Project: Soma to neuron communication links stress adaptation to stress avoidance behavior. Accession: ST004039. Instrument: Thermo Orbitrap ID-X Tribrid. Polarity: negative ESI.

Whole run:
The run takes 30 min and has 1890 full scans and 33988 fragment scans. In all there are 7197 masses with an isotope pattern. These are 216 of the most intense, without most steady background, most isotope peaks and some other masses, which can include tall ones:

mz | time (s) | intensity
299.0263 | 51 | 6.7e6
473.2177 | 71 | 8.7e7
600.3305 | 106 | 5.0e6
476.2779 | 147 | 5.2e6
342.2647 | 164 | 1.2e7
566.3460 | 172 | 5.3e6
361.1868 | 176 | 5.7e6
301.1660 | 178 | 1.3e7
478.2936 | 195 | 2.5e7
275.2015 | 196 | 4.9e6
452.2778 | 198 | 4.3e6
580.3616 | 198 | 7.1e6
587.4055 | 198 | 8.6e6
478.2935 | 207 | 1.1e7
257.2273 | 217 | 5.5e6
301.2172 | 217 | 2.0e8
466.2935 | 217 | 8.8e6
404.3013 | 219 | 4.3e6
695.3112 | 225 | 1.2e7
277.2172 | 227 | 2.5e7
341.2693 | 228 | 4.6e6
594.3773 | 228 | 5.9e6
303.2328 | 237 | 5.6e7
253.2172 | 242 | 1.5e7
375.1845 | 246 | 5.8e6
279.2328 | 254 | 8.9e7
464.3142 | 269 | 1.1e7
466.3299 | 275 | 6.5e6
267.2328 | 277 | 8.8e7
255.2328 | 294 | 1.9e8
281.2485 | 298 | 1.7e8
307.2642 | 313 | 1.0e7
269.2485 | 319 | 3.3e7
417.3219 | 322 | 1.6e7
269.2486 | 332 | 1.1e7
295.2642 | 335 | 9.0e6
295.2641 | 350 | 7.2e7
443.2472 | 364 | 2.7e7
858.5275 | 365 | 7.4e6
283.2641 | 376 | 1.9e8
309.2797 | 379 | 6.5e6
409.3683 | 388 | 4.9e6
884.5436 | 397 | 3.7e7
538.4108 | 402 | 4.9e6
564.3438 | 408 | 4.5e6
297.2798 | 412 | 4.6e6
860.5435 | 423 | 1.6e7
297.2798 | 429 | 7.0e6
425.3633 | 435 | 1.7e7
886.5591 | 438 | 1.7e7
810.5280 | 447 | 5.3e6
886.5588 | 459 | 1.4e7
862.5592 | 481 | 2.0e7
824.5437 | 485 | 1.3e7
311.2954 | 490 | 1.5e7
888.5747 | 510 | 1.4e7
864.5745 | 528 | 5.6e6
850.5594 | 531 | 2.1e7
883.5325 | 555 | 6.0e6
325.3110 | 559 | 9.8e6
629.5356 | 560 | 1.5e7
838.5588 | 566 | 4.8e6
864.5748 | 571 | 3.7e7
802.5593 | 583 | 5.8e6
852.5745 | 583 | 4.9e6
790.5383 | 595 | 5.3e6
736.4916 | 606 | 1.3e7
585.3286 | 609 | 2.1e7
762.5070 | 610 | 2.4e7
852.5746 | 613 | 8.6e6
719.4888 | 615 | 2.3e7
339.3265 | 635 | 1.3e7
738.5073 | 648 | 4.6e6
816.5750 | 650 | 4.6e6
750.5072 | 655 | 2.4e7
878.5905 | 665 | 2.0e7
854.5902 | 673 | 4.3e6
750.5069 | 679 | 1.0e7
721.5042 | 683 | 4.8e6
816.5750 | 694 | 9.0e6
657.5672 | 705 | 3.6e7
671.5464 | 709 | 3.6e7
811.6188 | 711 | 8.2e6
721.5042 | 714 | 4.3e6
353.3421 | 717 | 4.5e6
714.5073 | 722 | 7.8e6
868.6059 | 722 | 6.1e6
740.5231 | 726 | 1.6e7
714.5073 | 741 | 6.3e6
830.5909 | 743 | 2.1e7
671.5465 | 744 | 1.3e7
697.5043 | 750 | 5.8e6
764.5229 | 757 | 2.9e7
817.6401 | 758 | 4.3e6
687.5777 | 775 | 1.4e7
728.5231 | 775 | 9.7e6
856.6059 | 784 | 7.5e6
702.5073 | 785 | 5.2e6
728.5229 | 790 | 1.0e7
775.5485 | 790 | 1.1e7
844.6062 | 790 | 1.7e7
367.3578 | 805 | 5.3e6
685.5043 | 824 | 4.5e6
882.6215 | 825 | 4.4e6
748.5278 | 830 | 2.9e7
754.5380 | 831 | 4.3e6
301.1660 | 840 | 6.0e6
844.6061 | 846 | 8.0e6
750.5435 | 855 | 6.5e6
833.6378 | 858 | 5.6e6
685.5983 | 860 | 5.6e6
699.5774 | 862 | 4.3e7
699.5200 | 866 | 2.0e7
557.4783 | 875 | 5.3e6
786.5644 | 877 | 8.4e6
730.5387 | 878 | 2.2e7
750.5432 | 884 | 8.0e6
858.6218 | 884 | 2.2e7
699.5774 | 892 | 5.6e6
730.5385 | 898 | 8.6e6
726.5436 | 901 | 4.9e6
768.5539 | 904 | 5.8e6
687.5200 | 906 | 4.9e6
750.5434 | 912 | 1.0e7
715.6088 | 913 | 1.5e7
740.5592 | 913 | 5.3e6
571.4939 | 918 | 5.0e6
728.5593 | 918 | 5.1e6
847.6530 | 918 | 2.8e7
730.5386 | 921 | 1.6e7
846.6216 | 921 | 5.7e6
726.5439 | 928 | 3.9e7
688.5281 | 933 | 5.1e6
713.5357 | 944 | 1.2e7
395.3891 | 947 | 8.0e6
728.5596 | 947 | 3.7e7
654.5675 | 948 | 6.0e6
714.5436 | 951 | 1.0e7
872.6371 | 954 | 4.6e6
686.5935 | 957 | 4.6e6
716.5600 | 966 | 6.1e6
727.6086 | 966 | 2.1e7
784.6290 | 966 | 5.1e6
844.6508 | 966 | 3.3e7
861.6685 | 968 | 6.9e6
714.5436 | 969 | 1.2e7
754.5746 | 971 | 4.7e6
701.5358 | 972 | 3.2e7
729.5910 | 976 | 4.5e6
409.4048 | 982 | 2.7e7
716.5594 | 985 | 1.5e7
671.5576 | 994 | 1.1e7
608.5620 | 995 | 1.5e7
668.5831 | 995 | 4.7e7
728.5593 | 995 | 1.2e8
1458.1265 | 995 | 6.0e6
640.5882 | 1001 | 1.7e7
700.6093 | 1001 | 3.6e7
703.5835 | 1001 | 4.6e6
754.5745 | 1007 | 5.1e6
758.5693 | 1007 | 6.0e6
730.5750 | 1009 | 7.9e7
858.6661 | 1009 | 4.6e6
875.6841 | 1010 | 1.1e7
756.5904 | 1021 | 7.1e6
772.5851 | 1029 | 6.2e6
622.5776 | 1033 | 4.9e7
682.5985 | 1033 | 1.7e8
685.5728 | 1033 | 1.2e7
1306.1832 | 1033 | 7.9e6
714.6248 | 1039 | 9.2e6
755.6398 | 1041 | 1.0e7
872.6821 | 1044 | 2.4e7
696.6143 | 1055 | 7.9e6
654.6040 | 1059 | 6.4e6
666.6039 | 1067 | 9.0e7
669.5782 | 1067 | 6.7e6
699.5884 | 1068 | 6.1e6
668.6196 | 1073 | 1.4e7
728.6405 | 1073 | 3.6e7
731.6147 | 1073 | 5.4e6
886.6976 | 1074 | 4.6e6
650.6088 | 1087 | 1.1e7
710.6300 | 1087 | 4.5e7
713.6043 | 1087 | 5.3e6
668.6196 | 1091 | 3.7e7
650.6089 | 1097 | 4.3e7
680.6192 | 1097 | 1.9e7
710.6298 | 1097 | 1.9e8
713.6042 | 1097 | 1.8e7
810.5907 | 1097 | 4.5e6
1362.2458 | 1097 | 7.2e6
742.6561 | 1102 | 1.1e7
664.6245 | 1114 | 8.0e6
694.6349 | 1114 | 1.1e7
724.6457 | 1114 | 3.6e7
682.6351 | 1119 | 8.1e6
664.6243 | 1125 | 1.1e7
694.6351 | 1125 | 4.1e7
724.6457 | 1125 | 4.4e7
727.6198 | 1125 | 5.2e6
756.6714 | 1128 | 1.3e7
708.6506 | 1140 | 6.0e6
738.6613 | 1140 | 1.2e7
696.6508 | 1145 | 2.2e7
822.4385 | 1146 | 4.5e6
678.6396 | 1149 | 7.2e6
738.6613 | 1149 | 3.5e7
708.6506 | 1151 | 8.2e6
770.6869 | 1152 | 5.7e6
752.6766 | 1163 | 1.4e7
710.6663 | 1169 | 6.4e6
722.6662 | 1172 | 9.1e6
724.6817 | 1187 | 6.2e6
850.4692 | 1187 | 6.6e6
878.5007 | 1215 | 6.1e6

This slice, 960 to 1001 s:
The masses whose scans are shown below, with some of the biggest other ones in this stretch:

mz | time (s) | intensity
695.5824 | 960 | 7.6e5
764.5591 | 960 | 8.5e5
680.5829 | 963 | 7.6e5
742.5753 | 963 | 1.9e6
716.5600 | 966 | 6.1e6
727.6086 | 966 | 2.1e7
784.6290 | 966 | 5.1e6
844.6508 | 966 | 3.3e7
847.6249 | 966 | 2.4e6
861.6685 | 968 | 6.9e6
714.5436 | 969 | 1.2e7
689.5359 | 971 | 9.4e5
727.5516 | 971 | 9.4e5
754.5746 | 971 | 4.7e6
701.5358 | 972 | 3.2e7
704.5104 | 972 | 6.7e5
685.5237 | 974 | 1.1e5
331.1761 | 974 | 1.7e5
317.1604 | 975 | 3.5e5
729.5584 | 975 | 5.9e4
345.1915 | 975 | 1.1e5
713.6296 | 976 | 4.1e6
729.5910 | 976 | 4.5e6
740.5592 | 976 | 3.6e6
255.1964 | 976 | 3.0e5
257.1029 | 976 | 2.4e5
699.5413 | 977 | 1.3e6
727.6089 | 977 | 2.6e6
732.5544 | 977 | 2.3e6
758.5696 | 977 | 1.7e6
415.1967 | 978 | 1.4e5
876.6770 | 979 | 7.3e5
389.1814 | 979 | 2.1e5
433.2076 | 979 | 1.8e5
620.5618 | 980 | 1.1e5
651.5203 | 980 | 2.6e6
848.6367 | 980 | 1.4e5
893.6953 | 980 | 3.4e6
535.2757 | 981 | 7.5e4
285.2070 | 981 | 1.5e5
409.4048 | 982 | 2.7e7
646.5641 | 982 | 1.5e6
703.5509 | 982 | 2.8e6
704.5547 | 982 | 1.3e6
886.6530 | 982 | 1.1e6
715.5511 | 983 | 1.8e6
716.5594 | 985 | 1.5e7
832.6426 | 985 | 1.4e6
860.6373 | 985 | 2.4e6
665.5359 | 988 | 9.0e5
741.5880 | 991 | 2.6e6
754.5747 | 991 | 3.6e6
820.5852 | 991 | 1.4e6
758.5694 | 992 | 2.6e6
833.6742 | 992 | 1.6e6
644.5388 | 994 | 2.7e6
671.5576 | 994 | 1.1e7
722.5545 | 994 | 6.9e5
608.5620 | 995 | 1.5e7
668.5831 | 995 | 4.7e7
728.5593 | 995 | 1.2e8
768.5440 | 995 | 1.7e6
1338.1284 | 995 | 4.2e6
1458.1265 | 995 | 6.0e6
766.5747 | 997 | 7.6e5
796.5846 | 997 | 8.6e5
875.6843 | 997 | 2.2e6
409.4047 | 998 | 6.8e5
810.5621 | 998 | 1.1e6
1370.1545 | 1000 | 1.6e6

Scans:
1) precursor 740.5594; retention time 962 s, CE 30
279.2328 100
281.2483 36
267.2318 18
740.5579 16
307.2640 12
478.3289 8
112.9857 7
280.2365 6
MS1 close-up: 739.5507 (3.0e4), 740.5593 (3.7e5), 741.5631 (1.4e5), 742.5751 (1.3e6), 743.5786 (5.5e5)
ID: C42H79NO7P-; most likely C42H80NO7P as [M-H]-. No structure assigned. Estimated probability 0.91.
Annotated peaks:
- 279.2328 C18H31O2-
- 281.2483 C18H33O2-
- 307.2640 C20H35O2-
- 478.3289 C24H49NO6P-
- 740.5579 precursor

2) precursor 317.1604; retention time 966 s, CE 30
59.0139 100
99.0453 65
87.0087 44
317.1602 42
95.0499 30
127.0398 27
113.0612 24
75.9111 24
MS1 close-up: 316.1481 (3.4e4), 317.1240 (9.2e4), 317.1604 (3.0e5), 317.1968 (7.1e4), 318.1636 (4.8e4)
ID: Composition C15H25O7-; not identified further. Estimated probability 0.92.
Annotated peaks:
- 59.0139 C2H3O2-
- 87.0087 C3H3O3-
- 95.0499 C6H7O-
- 99.0453 C5H7O2-
- 113.0612 C6H9O2-
- 127.0398 C6H7O3-
- 317.1602 precursor

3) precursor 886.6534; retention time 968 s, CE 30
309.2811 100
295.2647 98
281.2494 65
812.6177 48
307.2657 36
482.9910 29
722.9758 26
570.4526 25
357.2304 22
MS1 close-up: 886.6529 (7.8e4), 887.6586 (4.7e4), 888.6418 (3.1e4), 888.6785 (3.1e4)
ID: [M+CH3COO]- of PC 19:1_20:1, C47H90NO8P (rule-based lipid annotation). Chain lengths come from the fragments; sn-positions and double-bond positions are open.
Annotated peaks:
- 281.2494 C18H33O2-
- 295.2647 C19H35O2-
- 357.2304 C22H31NO3-•
- 812.6177 C46H87NO8P- loss of C3H6O2

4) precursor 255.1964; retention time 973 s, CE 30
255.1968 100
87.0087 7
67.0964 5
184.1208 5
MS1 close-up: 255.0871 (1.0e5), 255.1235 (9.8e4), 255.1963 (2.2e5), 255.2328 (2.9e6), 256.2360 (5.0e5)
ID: Tentative composition C15H27O3-. The spectrum may be mixed.

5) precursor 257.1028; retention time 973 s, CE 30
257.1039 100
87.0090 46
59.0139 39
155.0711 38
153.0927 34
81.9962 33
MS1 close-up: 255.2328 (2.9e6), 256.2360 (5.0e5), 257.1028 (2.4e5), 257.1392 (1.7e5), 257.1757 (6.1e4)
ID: C12H17O6-; most likely C12H18O6 as [M-H]-. No structure assigned. Estimated probability 0.74. The spectrum may be mixed.
Annotated peaks:
- 59.0139 C2H3O2-
- 87.0090 C3H3O3-
- 153.0927 C9H13O2-
- 155.0711 C8H11O3-
- 257.1039 precursor

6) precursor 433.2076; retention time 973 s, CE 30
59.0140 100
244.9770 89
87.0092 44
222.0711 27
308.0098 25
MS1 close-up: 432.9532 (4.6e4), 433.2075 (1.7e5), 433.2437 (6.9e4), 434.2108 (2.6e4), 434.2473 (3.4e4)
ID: Tentative composition C20H33O10-. Estimated probability 0.53.
Annotated peaks:
- 59.0140 C2H3O2-
- 87.0092 C3H3O3-

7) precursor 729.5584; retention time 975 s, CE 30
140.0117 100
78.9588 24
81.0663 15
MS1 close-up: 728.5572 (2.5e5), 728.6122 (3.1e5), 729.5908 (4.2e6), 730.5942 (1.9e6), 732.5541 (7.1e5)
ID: Candidate ion formulas, none certain: C45H78O5P-, score 0.13. The spectrum may be mixed.

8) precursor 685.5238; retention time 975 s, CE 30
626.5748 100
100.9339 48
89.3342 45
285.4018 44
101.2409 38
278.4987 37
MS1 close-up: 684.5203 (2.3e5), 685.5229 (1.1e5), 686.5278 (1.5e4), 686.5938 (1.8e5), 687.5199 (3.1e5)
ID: Tentative composition C39H73O9-. This ion alone may not settle the call. Much of the strong signal is not assigned to this ion.

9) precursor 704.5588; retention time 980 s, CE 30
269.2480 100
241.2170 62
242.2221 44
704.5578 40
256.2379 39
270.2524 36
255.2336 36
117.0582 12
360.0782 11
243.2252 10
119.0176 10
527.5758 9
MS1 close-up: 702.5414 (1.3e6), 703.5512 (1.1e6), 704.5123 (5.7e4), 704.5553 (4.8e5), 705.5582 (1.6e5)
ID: C39H79NO7P-; most likely C39H80NO7P as [M-H]-. No structure assigned. Estimated probability 0.92. Likely class: Glycerophospholipids.
Annotated peaks:
- 117.0582 C8H7N-•
- 241.2170 C15H29O2-
- 255.2336 C16H31O2-
- 269.2480 C17H33O2-
- 704.5578 precursor

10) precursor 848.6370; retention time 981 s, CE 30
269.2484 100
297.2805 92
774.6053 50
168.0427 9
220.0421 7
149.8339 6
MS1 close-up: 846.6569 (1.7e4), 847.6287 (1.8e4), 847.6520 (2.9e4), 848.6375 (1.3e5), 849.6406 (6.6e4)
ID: phosphatidylcholine; PC 17:0_19:0; C44H88NO8P; [M+CH3COO]-. Branching and the place of the chain on the backbone are not determined.
Annotated peaks:
- 168.0427 C4H11NO4P-
- 269.2484 C17H33O2-
- 297.2805 C19H37O2-

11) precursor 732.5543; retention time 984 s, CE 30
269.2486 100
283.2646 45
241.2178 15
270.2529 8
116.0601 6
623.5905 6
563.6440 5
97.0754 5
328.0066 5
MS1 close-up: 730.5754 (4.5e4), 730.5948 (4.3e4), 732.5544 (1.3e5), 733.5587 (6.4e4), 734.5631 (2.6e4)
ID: C40H79NO8P-; most likely C40H80NO8P as [M-H]-. No structure assigned. Estimated probability 0.98. Likely class: Glycerophospholipids.
Annotated peaks:
- 241.2178 C15H29O2-
- 269.2486 C17H33O2-
- 283.2646 C18H35O2-

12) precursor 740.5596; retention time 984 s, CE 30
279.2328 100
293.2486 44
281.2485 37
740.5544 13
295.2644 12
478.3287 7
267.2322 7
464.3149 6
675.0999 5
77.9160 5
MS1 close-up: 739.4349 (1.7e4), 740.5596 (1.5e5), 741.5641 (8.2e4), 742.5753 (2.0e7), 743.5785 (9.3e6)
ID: C42H79NO7P-; most likely C42H80NO7P as [M-H]-. No structure assigned. Estimated probability 0.95. Likely class: Glycerophospholipids.
Annotated peaks:
- 267.2322 C17H31O2-
- 279.2328 C18H31O2-
- 281.2485 C18H33O2-
- 293.2486 C19H33O2-
- 295.2644 C19H35O2-
- 464.3149 C23H47NO6P-
- 740.5544 precursor

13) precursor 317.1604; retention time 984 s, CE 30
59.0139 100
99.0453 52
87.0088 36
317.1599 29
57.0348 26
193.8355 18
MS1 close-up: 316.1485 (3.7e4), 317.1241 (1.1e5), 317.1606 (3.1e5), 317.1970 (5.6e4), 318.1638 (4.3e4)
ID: Composition C15H25O7-; not identified further. Estimated probability 0.94.
Annotated peaks:
- 57.0348 C3H5O-
- 59.0139 C2H3O2-
- 87.0088 C3H3O3-
- 99.0453 C5H7O2-
- 317.1599 precursor

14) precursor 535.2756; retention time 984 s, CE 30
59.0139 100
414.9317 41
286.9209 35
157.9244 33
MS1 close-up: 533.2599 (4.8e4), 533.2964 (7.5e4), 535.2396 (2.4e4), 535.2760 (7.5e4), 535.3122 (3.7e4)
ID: Tentative composition C25H43O12-. This ion alone may not settle the call. Much of the strong signal is not assigned to this ion.

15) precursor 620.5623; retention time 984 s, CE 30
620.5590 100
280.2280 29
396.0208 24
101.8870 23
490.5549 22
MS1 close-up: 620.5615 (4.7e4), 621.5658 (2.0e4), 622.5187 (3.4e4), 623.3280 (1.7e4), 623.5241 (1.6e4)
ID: Tentative composition C39H74NO4-. A better scan would help confirm this.

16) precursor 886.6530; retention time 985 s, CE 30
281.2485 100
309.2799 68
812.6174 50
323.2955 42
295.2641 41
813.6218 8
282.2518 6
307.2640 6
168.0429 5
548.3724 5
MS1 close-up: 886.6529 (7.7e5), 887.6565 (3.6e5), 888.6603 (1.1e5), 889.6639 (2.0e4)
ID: Fragments are those of a phosphatidylcholine. Mass fits PC 39:2, C47H90NO8P, as [M+CH3COO]-.
Annotated peaks:
- 168.0429 C4H11NO4P-
- 281.2485 C18H33O2-
- 295.2641 C19H35O2-
- 307.2640 C20H35O2-
- 309.2799 C20H37O2-
- 323.2955 C21H39O2-
- 548.3724 C28H55NO7P-
- 812.6174 C46H87NO8P- loss of C3H6O2

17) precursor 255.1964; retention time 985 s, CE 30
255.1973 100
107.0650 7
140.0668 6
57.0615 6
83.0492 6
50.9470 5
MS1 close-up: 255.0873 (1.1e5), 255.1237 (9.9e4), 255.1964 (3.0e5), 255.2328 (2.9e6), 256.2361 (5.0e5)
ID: Tentative composition C15H27O3-. A better scan would help confirm this. The spectrum may be mixed.

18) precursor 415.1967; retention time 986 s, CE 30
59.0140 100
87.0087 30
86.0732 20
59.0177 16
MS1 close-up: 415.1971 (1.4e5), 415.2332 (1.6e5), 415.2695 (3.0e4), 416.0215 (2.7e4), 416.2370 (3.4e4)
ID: Composition C20H31O9-; not identified further. A better scan would help confirm this. Estimated probability 0.96. The spectrum may be mixed.
Annotated peaks:
- 59.0140 C2H3O2-
- 87.0087 C3H3O3-

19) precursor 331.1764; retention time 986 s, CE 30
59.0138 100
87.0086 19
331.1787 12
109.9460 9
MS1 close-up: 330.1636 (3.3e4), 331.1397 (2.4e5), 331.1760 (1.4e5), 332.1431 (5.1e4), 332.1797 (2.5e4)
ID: Composition C16H27O7-; not identified further. A better scan would help confirm this. Estimated probability 0.96. The spectrum may be mixed.
Annotated peaks:
- 59.0138 C2H3O2-
- 87.0086 C3H3O3-
- 331.1787 precursor

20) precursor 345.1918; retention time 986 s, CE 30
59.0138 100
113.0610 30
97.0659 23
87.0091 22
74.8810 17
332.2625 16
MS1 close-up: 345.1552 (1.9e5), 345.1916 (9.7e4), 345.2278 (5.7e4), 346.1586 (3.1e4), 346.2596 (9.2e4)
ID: Composition C17H29O7-; not identified further. Estimated probability 0.97.
Annotated peaks:
- 59.0138 C2H3O2-
- 87.0091 C3H3O3-
- 97.0659 C6H9O-
- 113.0610 C6H9O2-

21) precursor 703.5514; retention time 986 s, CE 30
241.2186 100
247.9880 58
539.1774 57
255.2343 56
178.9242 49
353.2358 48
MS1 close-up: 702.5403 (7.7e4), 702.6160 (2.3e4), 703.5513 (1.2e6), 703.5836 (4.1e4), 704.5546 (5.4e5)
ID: Tentative composition C43H75O7-. A better scan would help confirm this.

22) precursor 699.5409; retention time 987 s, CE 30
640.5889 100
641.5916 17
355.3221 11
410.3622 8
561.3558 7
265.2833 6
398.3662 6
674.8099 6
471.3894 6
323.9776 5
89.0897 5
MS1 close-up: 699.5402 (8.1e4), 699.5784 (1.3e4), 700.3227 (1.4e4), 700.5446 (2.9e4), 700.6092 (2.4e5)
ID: Tentative composition C40H75O9-. A better scan would help confirm this. Much of the strong signal is not assigned to this ion.

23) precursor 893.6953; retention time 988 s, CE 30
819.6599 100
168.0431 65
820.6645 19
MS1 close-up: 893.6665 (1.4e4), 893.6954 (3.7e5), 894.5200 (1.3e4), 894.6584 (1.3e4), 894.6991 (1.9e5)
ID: Tentatively the lipid SM 41:0;O4 (C46H95N2O8P, [M+CH3COO]-). Estimated probability 0.95.
Annotated peaks:
- 168.0431 C4H11NO4P-
- 819.6599 C45H92N2O8P- loss of C3H6O2

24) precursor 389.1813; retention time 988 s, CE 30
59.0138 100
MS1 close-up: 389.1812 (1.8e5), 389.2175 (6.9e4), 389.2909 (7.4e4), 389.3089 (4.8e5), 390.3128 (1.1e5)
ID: Composition C18H29O9-; not identified further. Estimated probability 0.97.
Annotated peaks:
- 59.0138 C2H3O2-

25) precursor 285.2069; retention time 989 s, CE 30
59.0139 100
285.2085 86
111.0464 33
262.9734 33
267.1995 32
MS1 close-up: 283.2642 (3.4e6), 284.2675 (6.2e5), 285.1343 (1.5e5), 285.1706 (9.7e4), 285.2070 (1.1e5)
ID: C16H29O4-; most likely C16H30O4 as [M-H]-. No structure assigned. Estimated probability 0.71. The spectrum may be mixed.
Annotated peaks:
- 59.0139 C2H3O2-
- 285.2085 precursor

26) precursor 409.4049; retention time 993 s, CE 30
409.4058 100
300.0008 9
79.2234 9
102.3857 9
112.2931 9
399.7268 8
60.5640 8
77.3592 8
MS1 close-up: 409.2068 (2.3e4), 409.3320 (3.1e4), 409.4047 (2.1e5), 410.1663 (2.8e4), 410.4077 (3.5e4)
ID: Composition C27H53O2-; not identified further. A better scan would help confirm this.

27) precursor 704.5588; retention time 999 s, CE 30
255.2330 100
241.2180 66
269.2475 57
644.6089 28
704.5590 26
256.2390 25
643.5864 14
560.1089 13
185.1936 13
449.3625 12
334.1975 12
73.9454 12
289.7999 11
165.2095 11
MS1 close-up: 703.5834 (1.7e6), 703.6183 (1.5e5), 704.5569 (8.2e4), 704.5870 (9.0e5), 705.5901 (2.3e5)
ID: C39H79NO7P-; most likely C39H80NO7P as [M-H]-. No structure assigned. Estimated probability 0.92. Likely class: Glycerophospholipids.
Annotated peaks:
- 241.2180 C15H29O2-
- 255.2330 C16H31O2-
- 269.2475 C17H33O2-
- 704.5590 precursor

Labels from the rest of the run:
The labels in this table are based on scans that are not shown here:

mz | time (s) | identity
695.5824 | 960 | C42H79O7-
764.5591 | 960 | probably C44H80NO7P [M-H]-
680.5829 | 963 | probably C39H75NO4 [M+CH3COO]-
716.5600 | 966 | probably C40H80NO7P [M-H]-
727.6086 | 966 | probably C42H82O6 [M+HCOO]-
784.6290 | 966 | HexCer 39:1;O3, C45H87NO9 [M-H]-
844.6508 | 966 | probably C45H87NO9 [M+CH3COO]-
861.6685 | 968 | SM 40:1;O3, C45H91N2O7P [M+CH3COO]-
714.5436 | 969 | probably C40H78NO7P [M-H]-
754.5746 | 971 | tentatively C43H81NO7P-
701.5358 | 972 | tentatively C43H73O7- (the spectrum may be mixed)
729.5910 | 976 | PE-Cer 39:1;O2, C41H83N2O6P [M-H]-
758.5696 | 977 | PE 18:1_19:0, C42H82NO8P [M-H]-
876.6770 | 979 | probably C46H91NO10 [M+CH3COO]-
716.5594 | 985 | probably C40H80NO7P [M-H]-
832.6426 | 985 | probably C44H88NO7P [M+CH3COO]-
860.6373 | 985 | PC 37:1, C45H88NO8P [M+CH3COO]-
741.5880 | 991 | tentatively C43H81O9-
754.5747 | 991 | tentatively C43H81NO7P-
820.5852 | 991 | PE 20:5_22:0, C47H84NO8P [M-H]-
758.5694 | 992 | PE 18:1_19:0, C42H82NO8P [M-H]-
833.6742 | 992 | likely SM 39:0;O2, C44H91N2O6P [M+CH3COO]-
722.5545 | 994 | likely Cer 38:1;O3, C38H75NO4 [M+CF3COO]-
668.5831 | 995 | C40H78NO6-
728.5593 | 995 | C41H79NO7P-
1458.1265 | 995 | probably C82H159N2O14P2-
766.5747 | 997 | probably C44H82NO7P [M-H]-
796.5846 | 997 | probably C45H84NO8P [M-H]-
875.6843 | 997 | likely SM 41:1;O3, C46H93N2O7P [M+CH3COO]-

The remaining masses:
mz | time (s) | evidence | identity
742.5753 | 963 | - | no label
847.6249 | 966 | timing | probably [M+NO3]- of the molecule that gives 784.6290 (HexCer 39:1;O3)
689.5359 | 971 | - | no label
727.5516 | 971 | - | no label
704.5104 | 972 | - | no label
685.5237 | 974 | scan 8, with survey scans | probably an isotope peak of 684.5204, and not the ion that its scan alone suggests
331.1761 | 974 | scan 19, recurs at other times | probably C16H27O7- (the spectrum may be mixed) (perhaps background, or a peak's tail)
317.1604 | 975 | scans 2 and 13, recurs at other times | C15H25O7- (perhaps background, or a peak's tail)
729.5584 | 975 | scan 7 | no label
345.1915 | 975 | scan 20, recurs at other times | C17H29O7- (perhaps background, or a peak's tail)
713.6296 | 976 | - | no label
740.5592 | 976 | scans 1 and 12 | probably C42H80NO7P [M-H]-
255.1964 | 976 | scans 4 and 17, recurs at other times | tentatively C15H27O3- (the spectrum may be mixed) (perhaps background, or a peak's tail)
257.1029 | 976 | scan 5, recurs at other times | probably C12H18O6 [M-H]- (the spectrum may be mixed) (perhaps background, or a peak's tail)
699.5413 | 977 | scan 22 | tentatively C40H75O9- (the spectrum may be mixed)
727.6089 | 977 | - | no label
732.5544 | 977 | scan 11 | probably C40H80NO8P [M-H]-
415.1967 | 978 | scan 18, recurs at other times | probably C20H31O9- (the spectrum may be mixed) (perhaps background, or a peak's tail)
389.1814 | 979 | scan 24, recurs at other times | C18H29O9- (perhaps background, or a peak's tail)
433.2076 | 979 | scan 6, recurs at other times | tentatively C20H33O10- (perhaps background, or a peak's tail)
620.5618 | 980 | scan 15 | tentatively C39H74NO4-
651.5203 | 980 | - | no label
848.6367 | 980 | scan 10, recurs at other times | PC 17:0_19:0, C44H88NO8P [M+CH3COO]- (perhaps background, or a peak's tail)
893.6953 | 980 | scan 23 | tentatively SM 41:0;O4, C46H95N2O8P [M+CH3COO]-
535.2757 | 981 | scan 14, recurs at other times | tentatively C25H43O12- (the spectrum may be mixed) (perhaps background, or a peak's tail)
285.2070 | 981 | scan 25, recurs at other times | probably C16H30O4 [M-H]- (the spectrum may be mixed) (perhaps background, or a peak's tail)
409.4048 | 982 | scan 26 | probably C27H53O2-
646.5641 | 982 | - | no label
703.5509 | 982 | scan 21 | tentatively C43H75O7-
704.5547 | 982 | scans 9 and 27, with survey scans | probably an isotope peak of 703.5509, and not the ion that its scan alone suggests
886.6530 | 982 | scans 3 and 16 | PC 19:1_20:1, C47H90NO8P [M+CH3COO]-
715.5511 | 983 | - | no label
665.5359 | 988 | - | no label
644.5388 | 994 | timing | probably [M+Cl]- of the molecule that gives 722.5545 (likely Cer 38:1;O3)
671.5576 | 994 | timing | probably [M+NO3]- of the molecule that gives 722.5545 (likely Cer 38:1;O3)
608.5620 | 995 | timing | probably [M-H]- of the molecule that gives 722.5545 (likely Cer 38:1;O3)
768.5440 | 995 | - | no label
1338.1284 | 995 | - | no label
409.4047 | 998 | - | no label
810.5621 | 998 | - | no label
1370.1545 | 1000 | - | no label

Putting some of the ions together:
- At 966 s, 2 masses probably come from one molecule, HexCer 39:1;O3 (C45H87NO9): 784.6290 [M-H]- and 847.6249 [M+NO3]-.
- At 994 s, 4 masses probably come from one molecule, likely Cer 38:1;O3 (C38H75NO4): 722.5545 [M+CF3COO]-, 608.5620 [M-H]-, 644.5388 [M+Cl]- and 671.5576 [M+NO3]-.